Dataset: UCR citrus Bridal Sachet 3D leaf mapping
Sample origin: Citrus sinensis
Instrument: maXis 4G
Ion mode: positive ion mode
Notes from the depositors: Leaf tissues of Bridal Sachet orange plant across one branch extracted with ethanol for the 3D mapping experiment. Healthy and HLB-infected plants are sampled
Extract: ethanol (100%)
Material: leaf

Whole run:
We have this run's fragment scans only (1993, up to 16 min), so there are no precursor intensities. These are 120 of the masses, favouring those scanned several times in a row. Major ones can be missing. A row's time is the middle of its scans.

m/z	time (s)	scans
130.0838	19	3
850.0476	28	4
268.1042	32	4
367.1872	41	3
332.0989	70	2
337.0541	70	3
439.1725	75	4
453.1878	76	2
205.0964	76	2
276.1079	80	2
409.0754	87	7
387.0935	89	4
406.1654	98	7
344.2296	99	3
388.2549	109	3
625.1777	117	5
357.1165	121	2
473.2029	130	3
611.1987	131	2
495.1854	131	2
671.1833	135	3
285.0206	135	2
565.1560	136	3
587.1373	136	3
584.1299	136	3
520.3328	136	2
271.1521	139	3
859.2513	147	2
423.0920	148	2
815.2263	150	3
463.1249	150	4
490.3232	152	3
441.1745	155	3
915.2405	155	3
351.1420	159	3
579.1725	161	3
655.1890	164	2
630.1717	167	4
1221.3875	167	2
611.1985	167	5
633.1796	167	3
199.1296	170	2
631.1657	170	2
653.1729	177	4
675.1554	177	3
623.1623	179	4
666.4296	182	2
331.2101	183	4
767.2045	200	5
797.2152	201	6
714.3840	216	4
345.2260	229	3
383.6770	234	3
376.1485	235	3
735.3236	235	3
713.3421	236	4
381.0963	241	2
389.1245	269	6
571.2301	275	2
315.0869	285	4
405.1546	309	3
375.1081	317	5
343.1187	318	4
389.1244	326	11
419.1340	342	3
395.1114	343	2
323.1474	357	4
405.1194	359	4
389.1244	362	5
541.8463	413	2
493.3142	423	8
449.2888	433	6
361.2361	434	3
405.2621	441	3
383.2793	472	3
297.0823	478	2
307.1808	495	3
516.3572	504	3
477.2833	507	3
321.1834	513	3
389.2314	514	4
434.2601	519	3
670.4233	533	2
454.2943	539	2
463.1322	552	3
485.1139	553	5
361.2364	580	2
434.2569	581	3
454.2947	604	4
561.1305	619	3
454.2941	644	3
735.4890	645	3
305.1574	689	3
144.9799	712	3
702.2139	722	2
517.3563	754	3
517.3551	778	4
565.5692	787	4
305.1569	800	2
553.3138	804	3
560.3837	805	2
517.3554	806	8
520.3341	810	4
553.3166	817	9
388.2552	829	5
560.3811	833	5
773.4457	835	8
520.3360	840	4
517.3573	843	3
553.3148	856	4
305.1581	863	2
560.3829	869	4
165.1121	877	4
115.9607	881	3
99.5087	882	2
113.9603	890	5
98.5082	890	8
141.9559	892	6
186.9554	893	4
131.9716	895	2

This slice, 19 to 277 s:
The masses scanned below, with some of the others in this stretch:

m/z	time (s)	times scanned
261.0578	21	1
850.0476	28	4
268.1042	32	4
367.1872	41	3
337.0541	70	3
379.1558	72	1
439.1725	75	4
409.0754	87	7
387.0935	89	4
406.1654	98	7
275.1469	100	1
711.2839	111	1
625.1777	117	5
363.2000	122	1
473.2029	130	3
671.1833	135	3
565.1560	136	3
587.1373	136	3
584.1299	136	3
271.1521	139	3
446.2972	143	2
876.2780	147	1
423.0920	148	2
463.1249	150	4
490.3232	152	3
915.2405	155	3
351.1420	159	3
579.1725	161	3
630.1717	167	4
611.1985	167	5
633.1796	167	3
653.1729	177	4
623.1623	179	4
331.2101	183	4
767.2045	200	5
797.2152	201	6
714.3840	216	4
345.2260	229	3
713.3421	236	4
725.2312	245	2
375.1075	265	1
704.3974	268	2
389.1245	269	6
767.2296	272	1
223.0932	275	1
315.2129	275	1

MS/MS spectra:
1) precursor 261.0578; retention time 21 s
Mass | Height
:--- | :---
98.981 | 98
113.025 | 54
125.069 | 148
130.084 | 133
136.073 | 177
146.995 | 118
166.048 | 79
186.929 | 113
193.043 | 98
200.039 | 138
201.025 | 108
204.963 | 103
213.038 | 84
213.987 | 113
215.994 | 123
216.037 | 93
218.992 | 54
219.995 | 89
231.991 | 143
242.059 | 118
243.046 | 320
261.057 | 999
Mass differences fit H2O to 243.046, CH3NO to 216.037.

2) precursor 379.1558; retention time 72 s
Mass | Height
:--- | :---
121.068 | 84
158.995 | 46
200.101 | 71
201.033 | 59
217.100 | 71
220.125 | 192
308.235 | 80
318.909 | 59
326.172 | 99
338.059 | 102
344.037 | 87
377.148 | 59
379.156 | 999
Ion formula C14H28NaO10+; adduct and structure open. This ion alone may not settle the call.

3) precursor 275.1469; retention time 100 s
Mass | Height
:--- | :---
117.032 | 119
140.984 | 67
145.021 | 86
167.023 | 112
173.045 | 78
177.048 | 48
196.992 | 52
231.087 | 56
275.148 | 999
Tentative composition C16H20NO3+. What was isolated is the M+1 isotope of that ion.

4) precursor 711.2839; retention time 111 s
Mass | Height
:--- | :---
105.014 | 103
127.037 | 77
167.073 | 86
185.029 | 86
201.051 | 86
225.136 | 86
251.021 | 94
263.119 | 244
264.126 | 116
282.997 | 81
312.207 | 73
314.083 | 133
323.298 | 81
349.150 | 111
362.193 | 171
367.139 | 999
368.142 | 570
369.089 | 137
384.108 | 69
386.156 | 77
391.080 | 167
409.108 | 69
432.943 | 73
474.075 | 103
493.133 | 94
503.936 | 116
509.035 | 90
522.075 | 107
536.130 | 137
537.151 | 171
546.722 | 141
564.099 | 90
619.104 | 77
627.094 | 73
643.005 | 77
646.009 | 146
Ion formula C32H48NaO16+; adduct and structure open. A better scan would help confirm this.
Annotated peaks:
  537.151 = C23H30NaO13+
  493.133 = C21H26NaO12+
  367.139 = C18H23O8+
  349.150 = C15H25O9+
  201.051 = C10H10NaO3+
  185.029 = C4H9O8+

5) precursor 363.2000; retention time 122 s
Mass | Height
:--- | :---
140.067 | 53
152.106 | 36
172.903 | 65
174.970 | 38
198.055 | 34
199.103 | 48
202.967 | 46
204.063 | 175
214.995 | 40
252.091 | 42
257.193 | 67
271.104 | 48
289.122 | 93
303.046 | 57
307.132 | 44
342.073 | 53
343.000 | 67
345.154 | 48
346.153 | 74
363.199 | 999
Ion formula C15H32NaO8+; adduct and structure open. This ion alone may not settle the call.

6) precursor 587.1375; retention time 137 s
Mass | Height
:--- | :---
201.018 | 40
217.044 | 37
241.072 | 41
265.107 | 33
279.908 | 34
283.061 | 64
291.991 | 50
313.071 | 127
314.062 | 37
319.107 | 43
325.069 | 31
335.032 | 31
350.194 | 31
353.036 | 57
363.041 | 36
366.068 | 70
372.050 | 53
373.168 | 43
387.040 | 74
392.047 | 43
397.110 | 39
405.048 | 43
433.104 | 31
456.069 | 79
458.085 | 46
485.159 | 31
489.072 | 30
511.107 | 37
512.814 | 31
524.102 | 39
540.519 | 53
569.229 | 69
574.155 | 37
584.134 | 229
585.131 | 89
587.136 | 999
Tentative composition C26H28NaO14+.
Annotated peaks:
  405.048 = C18H13O11+
  353.036 = C11H13O13+
  265.107 = C14H17O5+
  241.072 = C11H13O6+
  217.044 = C10H10NaO4+
Structure candidates for C26H28O14 [M+Na]+, most likely first:
  O=c1cc(-c2ccc(O)cc2)oc2c(C3OC(CO)C(O)C(O)C3OC3OC(CO)C(O)C3O)c(O)cc(O)c12: 0.15
  O=c1c(C2OC(CO)C(O)C(O)C2O)c(-c2ccc(O)cc2)oc2cc(OC3OC(CO)C(O)C3O)cc(O)c12: 0.03
  none of these: 0.82

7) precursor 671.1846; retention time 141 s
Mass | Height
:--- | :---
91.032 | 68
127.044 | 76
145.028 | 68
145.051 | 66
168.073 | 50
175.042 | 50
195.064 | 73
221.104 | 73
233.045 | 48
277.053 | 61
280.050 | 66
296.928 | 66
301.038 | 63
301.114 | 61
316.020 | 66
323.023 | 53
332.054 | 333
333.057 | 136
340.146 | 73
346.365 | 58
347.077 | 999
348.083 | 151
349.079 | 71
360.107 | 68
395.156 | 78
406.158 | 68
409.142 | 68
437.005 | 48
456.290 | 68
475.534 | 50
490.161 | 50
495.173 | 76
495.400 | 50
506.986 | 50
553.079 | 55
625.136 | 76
[M+H]+ of C29H34O18; a weak lead is COc1cc(-c2oc3cc(O)c(OC)c(O)c3c(=O)c2OC2OC(CO)C(O)C(O)C2OC2OC(CO)C(O)C(O)C2O)ccc1O or something close to it.
Annotated peaks:
  625.136 = C27H29O17+ loss of C2H6O
  553.079 = C23H21O16+
  409.142 = C27H21O4+
  395.156 = C16H27O11+
  347.077 = C17H15O8+
  323.023 = C10H11O12+
  301.114 = C10H21O10+
  301.038 = C8H13O12+
  277.053 = C10H13O9+
  233.045 = C12H9O5+
  195.064 = C10H11O4+
  145.051 = C6H9O4+
  145.028 = C9H5O2+

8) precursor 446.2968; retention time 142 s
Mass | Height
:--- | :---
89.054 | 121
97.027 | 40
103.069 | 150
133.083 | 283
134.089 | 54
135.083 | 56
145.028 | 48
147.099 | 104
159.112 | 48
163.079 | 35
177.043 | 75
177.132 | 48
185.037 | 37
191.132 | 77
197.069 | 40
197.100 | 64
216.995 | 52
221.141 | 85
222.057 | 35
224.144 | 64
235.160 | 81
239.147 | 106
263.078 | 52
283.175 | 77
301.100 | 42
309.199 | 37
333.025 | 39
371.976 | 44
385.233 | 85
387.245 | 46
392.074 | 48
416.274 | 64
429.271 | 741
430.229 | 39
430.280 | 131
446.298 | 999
Ion formula C19H44NO10+; adduct and structure open. A better scan would help confirm this.

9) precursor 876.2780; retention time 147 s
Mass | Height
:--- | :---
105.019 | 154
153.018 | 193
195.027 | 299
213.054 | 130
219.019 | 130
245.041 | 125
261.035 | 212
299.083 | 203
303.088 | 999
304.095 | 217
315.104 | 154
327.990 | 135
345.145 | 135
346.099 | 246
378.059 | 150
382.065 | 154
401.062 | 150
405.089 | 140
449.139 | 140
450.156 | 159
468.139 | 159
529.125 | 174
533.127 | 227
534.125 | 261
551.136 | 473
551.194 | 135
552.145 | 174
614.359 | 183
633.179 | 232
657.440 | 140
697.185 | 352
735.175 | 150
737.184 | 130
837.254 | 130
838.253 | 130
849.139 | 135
Tentative composition C37H50NO23+.
Annotated peaks:
  838.253 = C34H48NO23+ loss of C3H2
  697.185 = C27H37O21+
  551.194 = C23H35O15+
  551.136 = C25H27O14+
  533.127 = C25H25O13+
  378.059 = C20H12NO7+
  346.099 = C10H20NO12+
  345.145 = C23H21O3+
  315.104 = C14H19O8+
  304.095 = C19H14NO3+
  213.054 = C13H9O3+
  195.027 = C9H7O5+
  153.018 = C7H5O4+

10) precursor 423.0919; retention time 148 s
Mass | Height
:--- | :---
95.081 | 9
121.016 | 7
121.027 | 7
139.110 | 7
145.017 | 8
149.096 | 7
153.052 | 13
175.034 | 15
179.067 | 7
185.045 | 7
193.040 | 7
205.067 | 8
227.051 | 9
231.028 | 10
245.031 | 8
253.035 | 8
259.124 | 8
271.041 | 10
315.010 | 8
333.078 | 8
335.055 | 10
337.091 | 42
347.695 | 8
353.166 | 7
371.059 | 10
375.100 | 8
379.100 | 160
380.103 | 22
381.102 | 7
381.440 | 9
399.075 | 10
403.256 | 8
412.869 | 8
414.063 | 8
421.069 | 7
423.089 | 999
Ion C17H20NaO11+, likely [M+Na]+ of C17H20O11; structure open. A better scan would help confirm this.
Annotated peaks:
  423.089 = precursor
  379.100 = C16H20NaO9+ loss of CO2
  335.055 = C10H16NaO11+ loss of C7H4
  271.041 = C9H12NaO8+
  253.035 = C11H9O7+
  231.028 = C12H7O5+
  227.051 = C8H12NaO6+
  205.067 = C6H14NaO6+
  185.045 = C8H9O5+
  179.067 = C8H12NaO3+
  153.052 = C6H10NaO3+
  149.096 = C10H13O+

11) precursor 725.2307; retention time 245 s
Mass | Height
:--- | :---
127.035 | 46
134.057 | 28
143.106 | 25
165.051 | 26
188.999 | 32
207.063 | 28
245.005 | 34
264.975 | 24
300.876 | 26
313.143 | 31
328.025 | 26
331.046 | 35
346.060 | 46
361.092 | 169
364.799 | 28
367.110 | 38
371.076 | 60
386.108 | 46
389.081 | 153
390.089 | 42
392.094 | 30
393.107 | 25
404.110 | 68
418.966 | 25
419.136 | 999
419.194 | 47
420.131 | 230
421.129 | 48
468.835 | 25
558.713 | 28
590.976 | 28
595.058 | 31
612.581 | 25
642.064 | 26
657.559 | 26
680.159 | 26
[M+H]+ of C33H40O18; a weak lead is Natsudaidain 3-(4-O-3-hydroxy-3-methylglutaroylglucoside), COc1ccc(-c2oc3c(OC)c(OC)c(OC)c(OC)c3c(=O)c2OC2OC(CO)C(OC(=O)CC(C)(O)CC(=O)O)C(O)C2O)cc1OC or something close to it. Likely class: Flavonoids.
Annotated peaks:
  371.076 = C19H15O8+
  361.092 = C18H17O8+
Structure candidates for C33H40O18 [M+H]+, most likely first:
  Natsudaidain 3-(4-O-3-hydroxy-3-methylglutaroylglucoside), COc1ccc(-c2oc3c(OC)c(OC)c(OC)c(OC)c3c(=O)c2OC2OC(CO)C(OC(=O)CC(C)(O)CC(=O)O)C(O)C2O)cc1OC: 0.43
  COc1ccc(-c2oc3c(OC)c(OC)c(OC)c(OC)c3c(=O)c2OC2OC(COC(=O)CC(C)(O)CC(=O)O)C(O)C(O)C2O)cc1OC: 0.36
  none of these: 0.21

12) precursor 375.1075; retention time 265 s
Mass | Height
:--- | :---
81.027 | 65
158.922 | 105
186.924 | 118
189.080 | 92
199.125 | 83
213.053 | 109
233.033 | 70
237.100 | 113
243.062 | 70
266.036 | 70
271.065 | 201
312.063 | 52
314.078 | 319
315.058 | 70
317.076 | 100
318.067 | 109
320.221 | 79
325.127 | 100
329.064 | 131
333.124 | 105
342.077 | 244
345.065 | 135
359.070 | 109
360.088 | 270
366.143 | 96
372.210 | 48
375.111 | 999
Mass differences fit C2H6O to 329.064, C5H8O4 to 243.062, C6H10O5 to 213.053.

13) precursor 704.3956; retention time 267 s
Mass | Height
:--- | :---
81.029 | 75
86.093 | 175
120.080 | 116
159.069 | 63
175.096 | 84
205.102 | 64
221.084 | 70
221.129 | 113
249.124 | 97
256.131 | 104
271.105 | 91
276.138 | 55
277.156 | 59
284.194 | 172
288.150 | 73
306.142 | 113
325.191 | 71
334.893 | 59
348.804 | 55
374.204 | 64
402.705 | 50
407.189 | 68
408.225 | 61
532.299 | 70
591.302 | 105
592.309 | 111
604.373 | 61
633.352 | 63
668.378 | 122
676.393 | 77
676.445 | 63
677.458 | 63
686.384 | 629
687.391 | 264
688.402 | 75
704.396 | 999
Ion C34H54N7O9+, likely [M+H]+ of C34H53N7O9; structure open. A better scan would help confirm this.
Annotated peaks:
  704.396 = precursor
  686.384 = C34H52N7O8+ loss of H2O
  668.378 = C34H50N7O7+ loss of 2 H2O
  604.373 = C31H50N5O7+
  591.302 = C29H43N4O9+
  249.124 = C13H17N2O3+
  221.129 = C12H17N2O2+
  120.080 = C8H10N+

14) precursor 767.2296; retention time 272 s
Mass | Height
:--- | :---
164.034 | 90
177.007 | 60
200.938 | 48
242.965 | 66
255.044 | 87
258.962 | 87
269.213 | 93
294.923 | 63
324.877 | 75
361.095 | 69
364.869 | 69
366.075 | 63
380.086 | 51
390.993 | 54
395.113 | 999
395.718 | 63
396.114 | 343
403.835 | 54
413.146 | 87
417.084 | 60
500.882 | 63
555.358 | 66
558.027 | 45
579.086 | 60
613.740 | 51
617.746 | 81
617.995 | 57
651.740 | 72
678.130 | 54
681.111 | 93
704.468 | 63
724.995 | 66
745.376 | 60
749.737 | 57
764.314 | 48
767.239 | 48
Tentative composition C40H40NaO14+.
Annotated peaks:
  579.086 = C30H20NaO11+
  269.213 = C16H29O3+

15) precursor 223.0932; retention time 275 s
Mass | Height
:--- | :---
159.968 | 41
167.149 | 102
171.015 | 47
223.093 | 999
Ion formula C10H16NaO4+; adduct and structure open. This ion alone may not settle the call.

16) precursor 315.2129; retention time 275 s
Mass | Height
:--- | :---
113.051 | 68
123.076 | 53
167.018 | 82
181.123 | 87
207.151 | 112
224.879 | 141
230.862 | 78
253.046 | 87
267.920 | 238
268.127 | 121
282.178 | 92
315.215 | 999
Ion formula C15H32NaO5+; adduct and structure open. This ion alone may not settle the call.

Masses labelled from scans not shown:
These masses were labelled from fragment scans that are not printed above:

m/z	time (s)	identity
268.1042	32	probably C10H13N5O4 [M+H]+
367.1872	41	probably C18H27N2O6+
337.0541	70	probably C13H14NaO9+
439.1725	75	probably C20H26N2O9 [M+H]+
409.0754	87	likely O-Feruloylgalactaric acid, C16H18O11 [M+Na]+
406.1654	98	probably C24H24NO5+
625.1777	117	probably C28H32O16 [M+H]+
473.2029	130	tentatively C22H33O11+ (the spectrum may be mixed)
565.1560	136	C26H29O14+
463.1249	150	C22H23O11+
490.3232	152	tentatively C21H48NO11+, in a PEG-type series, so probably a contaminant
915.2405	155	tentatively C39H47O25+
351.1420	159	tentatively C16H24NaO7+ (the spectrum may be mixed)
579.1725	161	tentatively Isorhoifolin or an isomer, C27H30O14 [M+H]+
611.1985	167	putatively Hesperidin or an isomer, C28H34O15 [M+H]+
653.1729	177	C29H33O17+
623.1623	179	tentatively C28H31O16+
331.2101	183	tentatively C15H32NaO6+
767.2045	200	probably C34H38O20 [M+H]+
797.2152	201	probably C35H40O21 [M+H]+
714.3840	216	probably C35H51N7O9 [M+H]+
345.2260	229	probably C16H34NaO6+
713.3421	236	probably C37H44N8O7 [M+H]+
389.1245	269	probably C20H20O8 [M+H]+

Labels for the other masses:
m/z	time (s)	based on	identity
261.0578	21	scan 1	unlabelled
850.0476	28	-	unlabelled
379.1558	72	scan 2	probably C14H28NaO10+
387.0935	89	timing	probably [M+H]+ of the molecule that gives 409.0754 (likely O-Feruloylgalactaric acid)
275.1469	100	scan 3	perhaps an isotope peak of C16H20NO3+
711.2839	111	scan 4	probably C32H48NaO16+
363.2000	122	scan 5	probably C15H32NaO8+
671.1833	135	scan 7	tentatively COc1cc(-c2oc3cc(O)c(OC)c(O)c3c(=O)c2OC2OC(CO)C(O)C(O)C2OC2OC(CO)C(O)C(O)C2O)ccc1O or an isomer, C29H34O18 [M+H]+
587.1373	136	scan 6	tentatively C26H28NaO14+
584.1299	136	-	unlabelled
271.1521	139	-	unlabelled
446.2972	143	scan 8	probably C19H44NO10+, in a PEG-type series, so probably a contaminant
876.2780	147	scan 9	tentatively C37H50NO23+
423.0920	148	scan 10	probably C17H20O11 [M+Na]+
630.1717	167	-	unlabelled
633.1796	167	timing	probably [M+Na]+ of the molecule that gives 611.1985 (putatively Hesperidin or an isomer)
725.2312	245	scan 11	tentatively Natsudaidain 3-(4-O-3-hydroxy-3-methylglutaroylglucoside) or an isomer, C33H40O18 [M+H]+
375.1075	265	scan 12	unlabelled
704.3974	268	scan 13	probably C34H53N7O9 [M+H]+
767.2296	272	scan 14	tentatively C40H40NaO14+
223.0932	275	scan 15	probably C10H16NaO4+
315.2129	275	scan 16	probably C15H32NaO5+

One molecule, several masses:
- At 87 s, 2 masses probably come from one molecule, likely O-Feruloylgalactaric acid (C16H18O11): 409.0754 [M+Na]+ and 387.0935 [M+H]+.
- At 167 s, 2 masses probably come from one molecule, putatively Hesperidin or an isomer (C28H34O15): 611.1985 [M+H]+ and 633.1796 [M+Na]+.